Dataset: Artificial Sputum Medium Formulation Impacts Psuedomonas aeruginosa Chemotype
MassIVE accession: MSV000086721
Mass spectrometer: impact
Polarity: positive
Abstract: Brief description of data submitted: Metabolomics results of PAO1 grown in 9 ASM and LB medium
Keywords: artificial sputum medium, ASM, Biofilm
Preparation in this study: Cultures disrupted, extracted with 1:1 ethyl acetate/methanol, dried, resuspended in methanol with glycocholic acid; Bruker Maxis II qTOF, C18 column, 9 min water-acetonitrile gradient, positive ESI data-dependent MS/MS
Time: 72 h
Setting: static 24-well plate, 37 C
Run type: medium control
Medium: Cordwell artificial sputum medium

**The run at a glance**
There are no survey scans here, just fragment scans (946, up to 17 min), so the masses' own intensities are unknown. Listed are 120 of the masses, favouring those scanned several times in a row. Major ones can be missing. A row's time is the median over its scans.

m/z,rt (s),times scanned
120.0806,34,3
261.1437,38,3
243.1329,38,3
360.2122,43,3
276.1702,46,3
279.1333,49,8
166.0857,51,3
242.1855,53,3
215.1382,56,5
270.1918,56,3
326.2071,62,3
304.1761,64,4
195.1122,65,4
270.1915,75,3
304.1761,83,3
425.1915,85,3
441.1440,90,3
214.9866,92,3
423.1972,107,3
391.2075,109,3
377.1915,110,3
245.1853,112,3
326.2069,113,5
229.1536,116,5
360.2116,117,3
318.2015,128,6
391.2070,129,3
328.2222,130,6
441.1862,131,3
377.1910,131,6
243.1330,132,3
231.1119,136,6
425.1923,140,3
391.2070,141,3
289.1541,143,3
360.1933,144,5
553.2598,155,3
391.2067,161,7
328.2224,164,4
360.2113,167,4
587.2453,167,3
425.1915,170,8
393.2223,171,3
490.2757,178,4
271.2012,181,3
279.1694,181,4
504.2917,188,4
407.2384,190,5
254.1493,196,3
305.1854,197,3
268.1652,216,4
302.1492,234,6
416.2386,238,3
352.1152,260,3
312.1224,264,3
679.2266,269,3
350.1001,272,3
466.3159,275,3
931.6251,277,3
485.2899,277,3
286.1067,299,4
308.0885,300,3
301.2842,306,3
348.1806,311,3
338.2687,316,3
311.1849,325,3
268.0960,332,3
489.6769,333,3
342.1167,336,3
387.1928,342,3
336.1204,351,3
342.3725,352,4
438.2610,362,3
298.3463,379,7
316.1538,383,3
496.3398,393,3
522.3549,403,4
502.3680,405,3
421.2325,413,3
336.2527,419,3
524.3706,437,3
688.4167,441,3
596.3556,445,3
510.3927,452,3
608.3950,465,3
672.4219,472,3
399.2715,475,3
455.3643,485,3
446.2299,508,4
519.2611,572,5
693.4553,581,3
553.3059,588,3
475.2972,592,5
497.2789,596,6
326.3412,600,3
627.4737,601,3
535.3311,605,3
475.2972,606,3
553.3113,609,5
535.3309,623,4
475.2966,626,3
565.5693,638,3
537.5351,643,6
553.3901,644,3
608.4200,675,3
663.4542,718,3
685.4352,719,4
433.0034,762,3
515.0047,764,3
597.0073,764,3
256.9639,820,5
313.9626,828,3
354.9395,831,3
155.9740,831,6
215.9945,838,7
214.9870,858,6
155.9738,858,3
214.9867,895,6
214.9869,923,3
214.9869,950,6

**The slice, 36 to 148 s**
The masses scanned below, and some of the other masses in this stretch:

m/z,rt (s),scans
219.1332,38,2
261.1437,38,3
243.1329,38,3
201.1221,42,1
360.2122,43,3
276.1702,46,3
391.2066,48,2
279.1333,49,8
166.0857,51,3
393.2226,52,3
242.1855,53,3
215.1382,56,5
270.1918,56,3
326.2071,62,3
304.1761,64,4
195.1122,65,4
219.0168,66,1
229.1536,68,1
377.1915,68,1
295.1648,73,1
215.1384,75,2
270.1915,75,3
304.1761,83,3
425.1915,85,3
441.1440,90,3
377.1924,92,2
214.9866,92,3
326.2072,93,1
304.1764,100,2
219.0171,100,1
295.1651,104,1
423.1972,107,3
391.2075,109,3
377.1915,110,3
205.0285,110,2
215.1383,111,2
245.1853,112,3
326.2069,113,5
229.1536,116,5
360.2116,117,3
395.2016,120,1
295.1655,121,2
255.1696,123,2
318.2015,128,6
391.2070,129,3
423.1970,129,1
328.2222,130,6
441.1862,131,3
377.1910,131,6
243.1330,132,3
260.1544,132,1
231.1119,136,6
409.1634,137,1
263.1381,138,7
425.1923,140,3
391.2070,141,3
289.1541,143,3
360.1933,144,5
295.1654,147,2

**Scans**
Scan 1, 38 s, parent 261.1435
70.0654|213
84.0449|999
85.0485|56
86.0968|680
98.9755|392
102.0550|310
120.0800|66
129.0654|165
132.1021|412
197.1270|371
Likely formula C11H20N2O5 ([M+H]+, ion C11H21N2O5+). Confidence 0.97. Likely class: Carboxylic acids and derivatives.
Possible structures for C11H20N2O5 [M+H]+ (probability): Glu-Leu, CC(C)CC(NC(=O)C(N)CCC(=O)O)C(=O)O, p=0.50; glutamylisoleucine, CCC(C)C(NC(=O)C(N)CCC(=O)O)C(=O)O, p=0.04; none of these, p=0.46
Fragment ions: m/z 197.1270 C10H17N2O2+; m/z 132.1021 C6H14NO2+; m/z 129.0654 C5H9N2O2+; m/z 120.0800 C8H10N+; m/z 102.0550 C4H8NO2+; m/z 86.0968 C5H12N+; m/z 84.0449 C4H6NO+; m/z 70.0654 C4H8N+

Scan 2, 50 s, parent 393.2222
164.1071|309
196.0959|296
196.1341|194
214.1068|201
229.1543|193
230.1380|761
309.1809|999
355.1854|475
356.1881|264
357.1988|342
Likely formula C17H32N2O8 ([M+H]+, ion C17H33N2O8+). Confidence 0.88.
Fragment ions: m/z 357.1988 C17H29N2O6+; m/z 309.1809 C16H25N2O4+; m/z 230.1380 C11H20NO4+; m/z 229.1543 C11H21N2O3+; m/z 214.1068 C10H16NO4+; m/z 196.1341 C11H18NO2+; m/z 196.0959 C10H14NO3+; m/z 164.1071 C10H14NO+

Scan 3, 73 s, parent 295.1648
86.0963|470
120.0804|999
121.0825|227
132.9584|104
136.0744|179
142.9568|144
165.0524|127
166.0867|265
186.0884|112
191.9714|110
Likely formula C15H22N2O4 ([M+H]+, ion C15H23N2O4+). Confidence 0.92. Likely class: Carboxylic acids and derivatives.
Fragment ions: m/z 166.0867 C9H12NO2+; m/z 136.0744 C8H10NO+; m/z 120.0804 C8H10N+; m/z 86.0963 C5H12N+

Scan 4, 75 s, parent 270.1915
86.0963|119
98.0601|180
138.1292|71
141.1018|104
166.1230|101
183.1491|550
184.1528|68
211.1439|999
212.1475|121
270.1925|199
Likely formula C12H23N5O2 ([M+H]+, ion C12H24N5O2+). Confidence 0.96.
Possible structures for C12H23N5O2 [M+H]+ (probability): cyclo(L-Leu-Arg), CC(C)CC1NC(=O)C(CCCNC(=N)N)NC1=O, p=0.44; CCC(C)C1NC(=O)C(CCCNC(=N)N)NC1=O (in silico), p=0.07; none of these, p=0.49
Fragment ions: m/z 270.1925 C12H24N5O2+ precursor; m/z 211.1439 C11H19N2O2+; m/z 183.1491 C10H19N2O+; m/z 166.1230 C10H16NO+; m/z 141.1018 C7H13N2O+; m/z 98.0601 C5H8NO+; m/z 86.0963 C5H12N+

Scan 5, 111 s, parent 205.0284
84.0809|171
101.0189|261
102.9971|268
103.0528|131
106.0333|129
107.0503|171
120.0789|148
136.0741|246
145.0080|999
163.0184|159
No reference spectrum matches. No confident formula. Neutral losses: C2H2O to 163.0184, C2H4O2 to 145.0080.

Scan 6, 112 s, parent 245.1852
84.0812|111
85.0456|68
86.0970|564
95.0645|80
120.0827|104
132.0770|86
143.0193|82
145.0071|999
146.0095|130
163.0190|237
Composition C12H25N2O3+; not identified further. This scan alone may not settle the call. Much of the strong signal is not assigned to this ion.

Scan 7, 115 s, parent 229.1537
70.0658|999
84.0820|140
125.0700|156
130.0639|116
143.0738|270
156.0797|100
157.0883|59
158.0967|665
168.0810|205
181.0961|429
Likely formula C11H20N2O3 ([M+H]+, ion C11H21N2O3+). Confidence 0.92. Likely class: Carboxylic acids and derivatives. This scan alone may not settle the call.
Fragment ions: m/z 181.0961 C9H13N2O2+; m/z 158.0967 C11H12N+; m/z 130.0639 C9H8N+; m/z 125.0700 C6H9N2O+; m/z 70.0658 C4H8N+

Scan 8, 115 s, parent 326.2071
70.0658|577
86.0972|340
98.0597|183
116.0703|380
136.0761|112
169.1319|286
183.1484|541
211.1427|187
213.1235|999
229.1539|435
Tentatively Ile-Pro-Pro, CCC(C)C(N)C(=O)N1CCCC1C(=O)N1CCCC1C(=O)O or a related isomer (C16H27N3O4, [M+H]+). Confidence 0.51.
Possible structures for C16H27N3O4 [M+H]+ (probability): Ile-Pro-Pro, CCC(C)C(N)C(=O)N1CCCC1C(=O)N1CCCC1C(=O)O, p=0.17; Leu-Pro-Pro, CC(C)CC(N)C(=O)N1CCCC1C(=O)N1CCCC1C(=O)O, p=0.15; none of these, p=0.68
Fragment ions: m/z 229.1539 C11H21N2O3+; m/z 213.1235 C10H17N2O3+; m/z 211.1427 C11H19N2O2+; m/z 183.1484 C10H19N2O+; m/z 169.1319 C9H17N2O+; m/z 136.0761 C8H10NO+; m/z 116.0703 C5H10NO2+; m/z 98.0597 C5H8NO+; m/z 86.0972 C5H12N+; m/z 70.0658 C4H8N+

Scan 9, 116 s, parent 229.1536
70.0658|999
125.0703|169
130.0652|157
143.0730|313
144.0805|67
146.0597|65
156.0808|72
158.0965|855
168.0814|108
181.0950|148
Likely formula C11H20N2O3 ([M+H]+, ion C11H21N2O3+). This scan alone may not settle the call. Confidence 0.76.
Fragment ions: m/z 158.0965 C11H12N+; m/z 144.0805 C10H10N+; m/z 130.0652 C9H8N+; m/z 125.0703 C6H9N2O+; m/z 70.0658 C4H8N+

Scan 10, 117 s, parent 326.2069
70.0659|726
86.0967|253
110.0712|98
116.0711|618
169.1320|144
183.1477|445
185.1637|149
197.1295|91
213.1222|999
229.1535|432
Tentatively Ile-Pro-Pro, CCC(C)C(N)C(=O)N1CCCC1C(=O)N1CCCC1C(=O)O or a related isomer (C16H27N3O4, [M+H]+). Confidence 0.51.
Possible structures for C16H27N3O4 [M+H]+ (probability): Ile-Pro-Pro, CCC(C)C(N)C(=O)N1CCCC1C(=O)N1CCCC1C(=O)O, p=0.17; Leu-Pro-Pro, CC(C)CC(N)C(=O)N1CCCC1C(=O)N1CCCC1C(=O)O, p=0.15; none of these, p=0.68
Fragment ions: m/z 229.1535 C11H21N2O3+; m/z 213.1222 C10H17N2O3+; m/z 197.1295 C10H17N2O2+; m/z 185.1637 C10H21N2O+; m/z 183.1477 C10H19N2O+; m/z 169.1320 C9H17N2O+; m/z 116.0711 C5H10NO2+; m/z 110.0712 C5H8N3+; m/z 86.0967 C5H12N+; m/z 70.0659 C4H8N+

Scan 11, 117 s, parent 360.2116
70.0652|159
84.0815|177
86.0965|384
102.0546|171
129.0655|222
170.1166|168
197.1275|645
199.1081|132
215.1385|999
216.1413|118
Likely formula C16H29N3O6 ([M+H]+, ion C16H30N3O6+). Confidence 0.97.
Fragment ions: m/z 215.1385 C10H19N2O3+; m/z 199.1081 C9H15N2O3+; m/z 197.1275 C10H17N2O2+; m/z 170.1166 C9H16NO2+; m/z 129.0655 C5H9N2O2+; m/z 102.0546 C4H8NO2+; m/z 86.0965 C5H12N+; m/z 84.0815 C5H10N+; m/z 70.0652 C4H8N+

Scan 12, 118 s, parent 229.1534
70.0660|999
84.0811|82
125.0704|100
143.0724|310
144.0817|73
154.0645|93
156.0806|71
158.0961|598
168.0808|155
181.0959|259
Likely formula C11H20N2O3 ([M+H]+, ion C11H21N2O3+). This scan alone may not settle the call. Confidence 0.88.
Fragment ions: m/z 181.0959 C9H13N2O2+; m/z 158.0961 C11H12N+; m/z 144.0817 C10H10N+; m/z 125.0704 C6H9N2O+; m/z 84.0811 C5H10N+; m/z 70.0660 C4H8N+

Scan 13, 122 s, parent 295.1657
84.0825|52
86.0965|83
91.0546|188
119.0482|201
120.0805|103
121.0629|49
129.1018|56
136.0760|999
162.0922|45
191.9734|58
Likely H-Tyr-Leu-OH, CC(C)CC(NC(=O)C(N)Cc1ccc(O)cc1)C(=O)O or a close isomer (C15H22N2O4, [M+H]+). Confidence 0.88.
Possible structures for C15H22N2O4 [M+H]+ (probability): H-Tyr-Leu-OH, CC(C)CC(NC(=O)C(N)Cc1ccc(O)cc1)C(=O)O, p=0.38; H-Tyr-Ile-OH, CCC(C)C(NC(=O)C(N)Cc1ccc(O)cc1)C(=O)O, p=0.09; none of these, p=0.53
Fragment ions: m/z 162.0922 C10H12NO+; m/z 136.0760 C8H10NO+; m/z 129.1018 C6H13N2O+; m/z 120.0805 C8H10N+; m/z 119.0482 C8H7O+; m/z 91.0546 C7H7+; m/z 86.0965 C5H12N+

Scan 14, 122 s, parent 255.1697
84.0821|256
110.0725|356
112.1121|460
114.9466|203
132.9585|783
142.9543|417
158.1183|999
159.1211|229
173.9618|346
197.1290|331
Tentative composition C13H23N2O3+. Much of the strong signal is not assigned to this ion.

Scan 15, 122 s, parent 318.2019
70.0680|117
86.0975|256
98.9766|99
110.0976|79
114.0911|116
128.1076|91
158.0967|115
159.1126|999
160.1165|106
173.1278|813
Likely formula C14H27N3O5 ([M+H]+, ion C14H28N3O5+). This scan alone may not settle the call. Confidence 0.91.
Possible structures for C14H27N3O5 [M+H]+ (probability): Ser-Val-Leu, CC(C)CC(NC(=O)C(NC(=O)C(N)CO)C(C)C)C(=O)O, p=0.07; Ser-Val-Ile, CCC(C)C(NC(=O)C(NC(=O)C(N)CO)C(C)C)C(=O)O, p=0.05; none of these, p=0.88
Fragment ions: m/z 173.1278 C8H17N2O2+; m/z 159.1126 C7H15N2O2+; m/z 158.0967 C11H12N+; m/z 128.1076 C7H14NO+; m/z 114.0911 C6H12NO+; m/z 86.0975 C5H12N+

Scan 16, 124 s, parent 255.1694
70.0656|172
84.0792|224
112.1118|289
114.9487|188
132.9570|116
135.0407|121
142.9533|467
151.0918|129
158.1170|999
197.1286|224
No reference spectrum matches. No confident formula. Small ions: 112.1118 C7H14N+, 70.0656 C4H8N+. Commonly read as 70.0656 (proline immonium), though other structures fit.

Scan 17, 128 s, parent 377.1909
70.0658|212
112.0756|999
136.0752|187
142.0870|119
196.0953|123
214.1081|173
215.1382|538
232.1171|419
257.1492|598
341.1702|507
Likely formula C16H28N2O8 ([M+H]+, ion C16H29N2O8+). Confidence 0.74.
Fragment ions: m/z 341.1702 C16H25N2O6+; m/z 257.1492 C12H21N2O4+; m/z 232.1171 C10H18NO5+; m/z 215.1382 C10H19N2O3+; m/z 214.1081 C10H16NO4+; m/z 196.0953 C10H14NO3+; m/z 142.0870 C7H12NO2+; m/z 136.0752 C8H10NO+; m/z 112.0756 C6H10NO+; m/z 70.0658 C4H8N+

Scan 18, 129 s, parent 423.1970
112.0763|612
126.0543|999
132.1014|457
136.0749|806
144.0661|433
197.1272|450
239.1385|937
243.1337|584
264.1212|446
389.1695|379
Likely formula C17H30N2O10 ([M+H]+, ion C17H31N2O10+). This scan alone may not settle the call. Confidence 0.72.
Possible structures for C17H30N2O10 [M+H]+ (probability): N-Fructosyl isoleucylglutamate, CCC(C)C(NCC1(O)OCC(O)C(O)C1O)C(=O)NC(CCC(=O)O)C(=O)O, p=0.12; none of these, p=0.88
Fragment ions: m/z 264.1212 C14H18NO4+; m/z 243.1337 C11H19N2O4+; m/z 239.1385 C12H19N2O3+; m/z 197.1272 C10H17N2O2+; m/z 144.0661 C6H10NO3+; m/z 136.0749 C8H10NO+; m/z 132.1014 C6H14NO2+; m/z 126.0543 C6H8NO2+; m/z 112.0763 C6H10NO+

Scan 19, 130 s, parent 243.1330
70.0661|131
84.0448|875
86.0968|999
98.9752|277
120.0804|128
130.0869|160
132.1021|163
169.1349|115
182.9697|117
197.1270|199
Likely formula C11H18N2O4 ([M+H]+, ion C11H19N2O4+). Confidence 0.74.
Possible structures for C11H18N2O4 [M+H]+ (probability): Pyroglutamylleucine, CC(C)CC(NC(=O)C1CCC(=O)N1)C(=O)O, p=0.15; PyroglutamylIsoleucine, CCC(C)C(NC(=O)C1CCC(=O)N1)C(=O)O, p=0.03; none of these, p=0.82
Fragment ions: m/z 197.1270 C10H17N2O2+; m/z 132.1021 C6H14NO2+; m/z 130.0869 C6H12NO2+; m/z 120.0804 C8H10N+; m/z 86.0968 C5H12N+; m/z 84.0448 C4H6NO+; m/z 70.0661 C4H8N+

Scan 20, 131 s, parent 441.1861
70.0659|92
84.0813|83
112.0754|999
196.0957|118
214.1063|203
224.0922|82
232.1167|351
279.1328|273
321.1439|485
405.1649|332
Likely formula C20H28N2O9 ([M+H]+, ion C20H29N2O9+). Confidence 0.98.
Possible structures for C20H28N2O9 [M+H]+ (probability): O=C(O)C(Cc1ccc(O)cc1)NC(=O)C1CCCN1CC1(O)OC(CO)C(O)C1O (in silico), p=0.08; O=C(O)C(Cc1ccc(O)cc1)NC(=O)C1CCCN1CC(=O)C(O)C(O)C(O)CO (in silico), p=0.04; none of these, p=0.88
Fragment ions: m/z 405.1649 C20H25N2O7+; m/z 321.1439 C16H21N2O5+; m/z 279.1328 C14H19N2O4+; m/z 232.1167 C10H18NO5+; m/z 224.0922 C11H14NO4+; m/z 214.1063 C10H16NO4+; m/z 196.0957 C10H14NO3+; m/z 112.0754 C6H10NO+; m/z 84.0813 C5H10N+; m/z 70.0659 C4H8N+

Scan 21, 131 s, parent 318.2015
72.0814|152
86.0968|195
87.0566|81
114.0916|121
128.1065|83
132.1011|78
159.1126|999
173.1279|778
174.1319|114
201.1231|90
Likely formula C14H27N3O5 ([M+H]+, ion C14H28N3O5+). Confidence 0.97. Likely class: Carboxylic acids and derivatives.
Possible structures for C14H27N3O5 [M+H]+ (probability): Ser-Val-Ile, CCC(C)C(NC(=O)C(NC(=O)C(N)CO)C(C)C)C(=O)O, p=0.20; Ser-Val-Leu, CC(C)CC(NC(=O)C(NC(=O)C(N)CO)C(C)C)C(=O)O, p=0.15; Ser-Leu-Val, CC(C)CC(NC(=O)C(N)CO)C(=O)NC(C(=O)O)C(C)C, p=0.07; none of these, p=0.58
Fragment ions: m/z 201.1231 C9H17N2O3+; m/z 173.1279 C8H17N2O2+; m/z 159.1126 C7H15N2O2+; m/z 132.1011 C6H14NO2+; m/z 128.1065 C7H14NO+; m/z 114.0916 C6H12NO+; m/z 86.0968 C5H12N+; m/z 72.0814 C4H10N+

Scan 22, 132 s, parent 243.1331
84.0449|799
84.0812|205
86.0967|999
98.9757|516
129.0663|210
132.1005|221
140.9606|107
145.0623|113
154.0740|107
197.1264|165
Likely formula C11H18N2O4 ([M+H]+, ion C11H19N2O4+). Confidence 0.77.
Possible structures for C11H18N2O4 [M+H]+ (probability): Pyroglutamylleucine, CC(C)CC(NC(=O)C1CCC(=O)N1)C(=O)O, p=0.15; PyroglutamylIsoleucine, CCC(C)C(NC(=O)C1CCC(=O)N1)C(=O)O, p=0.05; none of these, p=0.80
Fragment ions: m/z 197.1264 C10H17N2O2+; m/z 132.1005 C6H14NO2+; m/z 129.0663 C5H9N2O2+; m/z 86.0967 C5H12N+; m/z 84.0812 C5H10N+; m/z 84.0449 C4H6NO+

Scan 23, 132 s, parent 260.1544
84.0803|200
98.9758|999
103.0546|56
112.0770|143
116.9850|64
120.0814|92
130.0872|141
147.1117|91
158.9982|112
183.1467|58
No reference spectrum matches. No confident formula.

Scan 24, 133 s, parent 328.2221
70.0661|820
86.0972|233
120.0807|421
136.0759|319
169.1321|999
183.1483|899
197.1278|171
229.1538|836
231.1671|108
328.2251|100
Tentatively Diprotin B, CC(C)CC(NC(=O)C1CCCN1C(=O)C(N)C(C)C)C(=O)O or a related isomer (C16H29N3O4, [M+H]+). Confidence 0.52.
Possible structures for C16H29N3O4 [M+H]+ (probability): Diprotin B, CC(C)CC(NC(=O)C1CCCN1C(=O)C(N)C(C)C)C(=O)O, p=0.29; CCC(C)C(NC(=O)C1CCCN1C(=O)C(N)C(C)C)C(=O)O, p=0.11; none of these, p=0.60
Fragment ions: m/z 328.2251 C16H30N3O4+ precursor; m/z 229.1538 C11H21N2O3+; m/z 197.1278 C10H17N2O2+; m/z 183.1483 C10H19N2O+; m/z 169.1321 C9H17N2O+; m/z 136.0759 C8H10NO+; m/z 120.0807 C8H10N+; m/z 86.0972 C5H12N+; m/z 70.0661 C4H8N+

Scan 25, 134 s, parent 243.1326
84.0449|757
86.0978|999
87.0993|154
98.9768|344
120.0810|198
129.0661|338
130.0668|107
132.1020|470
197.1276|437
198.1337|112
Likely formula C11H18N2O4 ([M+H]+, ion C11H19N2O4+). Confidence 0.80.
Possible structures for C11H18N2O4 [M+H]+ (probability): Pyroglutamylleucine, CC(C)CC(NC(=O)C1CCC(=O)N1)C(=O)O, p=0.14; PyroglutamylIsoleucine, CCC(C)C(NC(=O)C1CCC(=O)N1)C(=O)O, p=0.04; none of these, p=0.82
Fragment ions: m/z 197.1276 C10H17N2O2+; m/z 132.1020 C6H14NO2+; m/z 129.0661 C5H9N2O2+; m/z 120.0810 C8H10N+; m/z 84.0449 C4H6NO+

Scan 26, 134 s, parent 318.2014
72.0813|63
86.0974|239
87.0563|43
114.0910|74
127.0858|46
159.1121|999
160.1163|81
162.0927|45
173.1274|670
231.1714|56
Likely formula C14H27N3O5 ([M+H]+, ion C14H28N3O5+). Confidence 0.96.
Possible structures for C14H27N3O5 [M+H]+ (probability): Ser-Val-Ile, CCC(C)C(NC(=O)C(NC(=O)C(N)CO)C(C)C)C(=O)O, p=0.20; Ser-Val-Leu, CC(C)CC(NC(=O)C(NC(=O)C(N)CO)C(C)C)C(=O)O, p=0.15; Ser-Leu-Val, CC(C)CC(NC(=O)C(N)CO)C(=O)NC(C(=O)O)C(C)C, p=0.07; none of these, p=0.58
Fragment ions: m/z 231.1714 C11H23N2O3+; m/z 173.1274 C8H17N2O2+; m/z 159.1121 C7H15N2O2+; m/z 127.0858 C6H11N2O+; m/z 114.0910 C6H12NO+; m/z 87.0563 C3H7N2O+; m/z 86.0974 C5H12N+; m/z 72.0813 C4H10N+

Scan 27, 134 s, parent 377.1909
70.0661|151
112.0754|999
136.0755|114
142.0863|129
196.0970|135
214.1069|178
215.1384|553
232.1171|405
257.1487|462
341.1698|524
Likely formula C16H28N2O8 ([M+H]+, ion C16H29N2O8+). Confidence 0.74.
Fragment ions: m/z 341.1698 C16H25N2O6+; m/z 257.1487 C12H21N2O4+; m/z 232.1171 C10H18NO5+; m/z 215.1384 C10H19N2O3+; m/z 214.1069 C10H16NO4+; m/z 196.0970 C10H14NO3+; m/z 142.0863 C7H12NO2+; m/z 136.0755 C8H10NO+; m/z 112.0754 C6H10NO+; m/z 70.0661 C4H8N+

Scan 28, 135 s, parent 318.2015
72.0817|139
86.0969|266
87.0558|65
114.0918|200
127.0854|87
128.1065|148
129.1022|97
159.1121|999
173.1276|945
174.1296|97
Likely formula C14H27N3O5 ([M+H]+, ion C14H28N3O5+). Confidence 0.95. Likely class: Carboxylic acids and derivatives.
Possible structures for C14H27N3O5 [M+H]+ (probability): Ser-Val-Ile, CCC(C)C(NC(=O)C(NC(=O)C(N)CO)C(C)C)C(=O)O, p=0.20; Ser-Val-Leu, CC(C)CC(NC(=O)C(NC(=O)C(N)CO)C(C)C)C(=O)O, p=0.15; Ser-Leu-Val, CC(C)CC(NC(=O)C(N)CO)C(=O)NC(C(=O)O)C(C)C, p=0.07; none of these, p=0.58
Fragment ions: m/z 173.1276 C8H17N2O2+; m/z 159.1121 C7H15N2O2+; m/z 129.1022 C6H13N2O+; m/z 128.1065 C7H14NO+; m/z 127.0854 C6H11N2O+; m/z 114.0918 C6H12NO+; m/z 87.0558 C3H7N2O+; m/z 86.0969 C5H12N+; m/z 72.0817 C4H10N+

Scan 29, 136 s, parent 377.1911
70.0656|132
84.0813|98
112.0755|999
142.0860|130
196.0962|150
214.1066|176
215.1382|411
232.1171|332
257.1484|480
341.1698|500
Likely formula C16H28N2O8 ([M+H]+, ion C16H29N2O8+). Confidence 0.74.
Fragment ions: m/z 341.1698 C16H25N2O6+; m/z 257.1484 C12H21N2O4+; m/z 232.1171 C10H18NO5+; m/z 215.1382 C10H19N2O3+; m/z 214.1066 C10H16NO4+; m/z 196.0962 C10H14NO3+; m/z 142.0860 C7H12NO2+; m/z 112.0755 C6H10NO+; m/z 84.0813 C5H10N+; m/z 70.0656 C4H8N+

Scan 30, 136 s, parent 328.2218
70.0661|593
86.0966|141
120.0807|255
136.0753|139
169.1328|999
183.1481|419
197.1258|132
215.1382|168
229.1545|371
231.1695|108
Tentative composition C16H30N3O4+. Confidence 0.80.
Possible structures for C16H29N3O4 [M+H]+ (probability): CCC(C)C(NC(=O)C1CCCN1C(=O)C(N)C(C)C)C(=O)O, p=0.13; Diprotin B, CC(C)CC(NC(=O)C1CCCN1C(=O)C(N)C(C)C)C(=O)O, p=0.11; Ile-Pro-Val, CCC(C)C(N)C(=O)N1CCCC1C(=O)NC(C(=O)O)C(C)C, p=0.08; none of these, p=0.68
Fragment ions: m/z 231.1695 C11H23N2O3+; m/z 229.1545 C11H21N2O3+; m/z 215.1382 C10H19N2O3+; m/z 183.1481 C10H19N2O+; m/z 169.1328 C9H17N2O+; m/z 136.0753 C8H10NO+; m/z 120.0807 C8H10N+; m/z 86.0966 C5H12N+; m/z 70.0661 C4H8N+

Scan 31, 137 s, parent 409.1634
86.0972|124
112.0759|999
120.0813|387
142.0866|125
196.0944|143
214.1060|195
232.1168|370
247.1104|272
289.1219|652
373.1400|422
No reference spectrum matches. Tentative formulas, best first: C16H29N2O8S+ 0.34. Neutral losses: 2 H2O to 373.1400, C6H10O5 to 247.1104. Small ions: 120.0813 C8H10N+, 86.0972 C5H12N+. Commonly read as 120.0813 (phenylalanine immonium), though other structures fit.

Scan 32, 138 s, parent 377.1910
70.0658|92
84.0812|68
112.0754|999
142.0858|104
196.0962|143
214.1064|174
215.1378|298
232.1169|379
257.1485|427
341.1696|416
Likely formula C16H28N2O8 ([M+H]+, ion C16H29N2O8+). Confidence 0.74.
Fragment ions: m/z 341.1696 C16H25N2O6+; m/z 257.1485 C12H21N2O4+; m/z 232.1169 C10H18NO5+; m/z 215.1378 C10H19N2O3+; m/z 214.1064 C10H16NO4+; m/z 196.0962 C10H14NO3+; m/z 142.0858 C7H12NO2+; m/z 112.0754 C6H10NO+; m/z 84.0812 C5H10N+; m/z 70.0658 C4H8N+

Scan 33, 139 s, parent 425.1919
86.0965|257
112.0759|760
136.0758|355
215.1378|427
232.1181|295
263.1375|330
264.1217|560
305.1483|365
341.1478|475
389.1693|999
Likely formula C20H28N2O8 ([M+H]+, ion C20H29N2O8+). Confidence 0.77.
Fragment ions: m/z 389.1693 C20H25N2O6+; m/z 341.1478 C19H21N2O4+; m/z 305.1483 C16H21N2O4+; m/z 264.1217 C14H18NO4+; m/z 263.1375 C14H19N2O3+; m/z 232.1181 C10H18NO5+; m/z 215.1378 C10H19N2O3+; m/z 136.0758 C8H10NO+; m/z 112.0759 C6H10NO+; m/z 86.0965 C5H12N+

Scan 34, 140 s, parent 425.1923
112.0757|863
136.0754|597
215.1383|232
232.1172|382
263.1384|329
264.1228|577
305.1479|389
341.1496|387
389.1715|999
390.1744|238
Likely formula C20H28N2O8 ([M+H]+, ion C20H29N2O8+). Confidence 0.76.
Fragment ions: m/z 389.1715 C20H25N2O6+; m/z 341.1496 C19H21N2O4+; m/z 305.1479 C16H21N2O4+; m/z 264.1228 C14H18NO4+; m/z 263.1384 C14H19N2O3+; m/z 232.1172 C10H18NO5+; m/z 215.1383 C10H19N2O3+; m/z 136.0754 C8H10NO+; m/z 112.0757 C6H10NO+

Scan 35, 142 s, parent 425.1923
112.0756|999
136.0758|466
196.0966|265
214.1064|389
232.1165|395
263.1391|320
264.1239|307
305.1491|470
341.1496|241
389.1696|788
Likely formula C20H28N2O8 ([M+H]+, ion C20H29N2O8+). Confidence 0.71.
Possible structures for C20H28N2O8 [M+H]+ (probability): O=C(O)C(Cc1ccccc1)NC(=O)C1CCCN1CC1(O)OC(CO)C(O)C1O (in silico), p=0.09; O=C(O)C(Cc1ccccc1)NC(=O)C1CCCN1CC(=O)C(O)C(O)C(O)CO (in silico), p=0.06; none of these, p=0.85
Fragment ions: m/z 389.1696 C20H25N2O6+; m/z 341.1496 C19H21N2O4+; m/z 305.1491 C16H21N2O4+; m/z 264.1239 C14H18NO4+; m/z 263.1391 C14H19N2O3+; m/z 232.1165 C10H18NO5+; m/z 214.1064 C10H16NO4+; m/z 196.0966 C10H14NO3+; m/z 136.0758 C8H10NO+; m/z 112.0756 C6H10NO+

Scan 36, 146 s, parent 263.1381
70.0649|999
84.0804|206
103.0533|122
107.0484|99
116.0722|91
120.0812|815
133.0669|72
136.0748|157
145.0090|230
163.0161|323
Tentatively Prolylyphenylalanine, O=C(O)C(Cc1ccccc1)NC(=O)C1CCCN1 or a related isomer (C14H18N2O3, [M+H]+). Confidence 0.64.
Fragment ions: m/z 136.0748 C8H10NO+; m/z 120.0812 C8H10N+; m/z 107.0484 C7H7O+; m/z 103.0533 C8H7+; m/z 84.0804 C5H10N+; m/z 70.0649 C4H8N+

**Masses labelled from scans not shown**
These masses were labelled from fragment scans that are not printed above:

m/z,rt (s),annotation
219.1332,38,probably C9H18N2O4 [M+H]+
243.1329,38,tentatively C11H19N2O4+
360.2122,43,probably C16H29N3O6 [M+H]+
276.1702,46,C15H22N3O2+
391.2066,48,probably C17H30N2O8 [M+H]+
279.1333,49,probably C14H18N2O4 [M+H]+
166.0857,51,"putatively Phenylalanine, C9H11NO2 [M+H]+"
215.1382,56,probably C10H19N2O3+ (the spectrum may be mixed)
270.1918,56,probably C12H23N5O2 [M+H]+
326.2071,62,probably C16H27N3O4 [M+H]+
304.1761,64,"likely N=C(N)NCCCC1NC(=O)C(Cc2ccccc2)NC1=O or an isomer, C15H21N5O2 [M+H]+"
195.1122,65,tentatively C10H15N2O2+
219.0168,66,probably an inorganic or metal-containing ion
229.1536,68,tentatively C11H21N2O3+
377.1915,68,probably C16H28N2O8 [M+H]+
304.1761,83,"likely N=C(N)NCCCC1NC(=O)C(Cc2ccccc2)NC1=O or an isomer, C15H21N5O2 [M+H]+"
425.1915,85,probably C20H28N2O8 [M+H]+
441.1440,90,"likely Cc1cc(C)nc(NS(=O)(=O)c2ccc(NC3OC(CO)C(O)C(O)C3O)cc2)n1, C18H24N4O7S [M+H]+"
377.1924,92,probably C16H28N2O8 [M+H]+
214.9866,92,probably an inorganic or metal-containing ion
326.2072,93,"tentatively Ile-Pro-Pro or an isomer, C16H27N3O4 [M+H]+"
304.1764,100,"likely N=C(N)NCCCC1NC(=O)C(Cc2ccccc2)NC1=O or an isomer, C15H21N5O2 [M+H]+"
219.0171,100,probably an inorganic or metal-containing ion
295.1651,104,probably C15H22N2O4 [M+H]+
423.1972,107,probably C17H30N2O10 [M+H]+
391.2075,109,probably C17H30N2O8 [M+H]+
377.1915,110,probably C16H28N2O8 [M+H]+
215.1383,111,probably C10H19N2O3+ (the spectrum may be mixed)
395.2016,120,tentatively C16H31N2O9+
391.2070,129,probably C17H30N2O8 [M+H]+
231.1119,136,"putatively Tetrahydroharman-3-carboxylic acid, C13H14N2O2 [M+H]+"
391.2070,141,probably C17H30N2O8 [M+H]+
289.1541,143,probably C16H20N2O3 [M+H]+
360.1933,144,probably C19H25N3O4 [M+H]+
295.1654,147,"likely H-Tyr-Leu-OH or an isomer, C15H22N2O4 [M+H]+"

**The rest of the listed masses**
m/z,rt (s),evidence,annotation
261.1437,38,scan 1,probably C11H20N2O5 [M+H]+
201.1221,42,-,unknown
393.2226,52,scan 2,probably C17H32N2O8 [M+H]+
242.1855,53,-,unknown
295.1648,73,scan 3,probably C15H22N2O4 [M+H]+
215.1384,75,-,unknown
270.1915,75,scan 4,probably C12H23N5O2 [M+H]+
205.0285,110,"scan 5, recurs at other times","unknown (perhaps background, or a peak's tail)"
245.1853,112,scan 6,probably C12H25N2O3+ (the spectrum may be mixed)
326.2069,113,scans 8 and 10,"tentatively Ile-Pro-Pro or an isomer, C16H27N3O4 [M+H]+"
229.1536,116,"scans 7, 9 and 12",probably C11H20N2O3 [M+H]+
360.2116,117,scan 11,probably C16H29N3O6 [M+H]+
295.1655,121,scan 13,"likely H-Tyr-Leu-OH or an isomer, C15H22N2O4 [M+H]+"
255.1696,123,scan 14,tentatively C13H23N2O3+ (the spectrum may be mixed)
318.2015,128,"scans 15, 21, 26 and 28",probably C14H27N3O5 [M+H]+
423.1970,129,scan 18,probably C17H30N2O10 [M+H]+
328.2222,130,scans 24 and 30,"tentatively Diprotin B or an isomer, C16H29N3O4 [M+H]+"
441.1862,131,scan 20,probably C20H28N2O9 [M+H]+
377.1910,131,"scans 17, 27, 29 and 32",probably C16H28N2O8 [M+H]+
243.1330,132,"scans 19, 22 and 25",probably C11H18N2O4 [M+H]+
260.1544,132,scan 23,unknown
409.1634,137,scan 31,unknown
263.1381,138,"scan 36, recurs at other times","tentatively Prolylyphenylalanine or an isomer, C14H18N2O3 [M+H]+ (perhaps background, or a peak's tail)"
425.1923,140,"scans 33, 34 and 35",probably C20H28N2O8 [M+H]+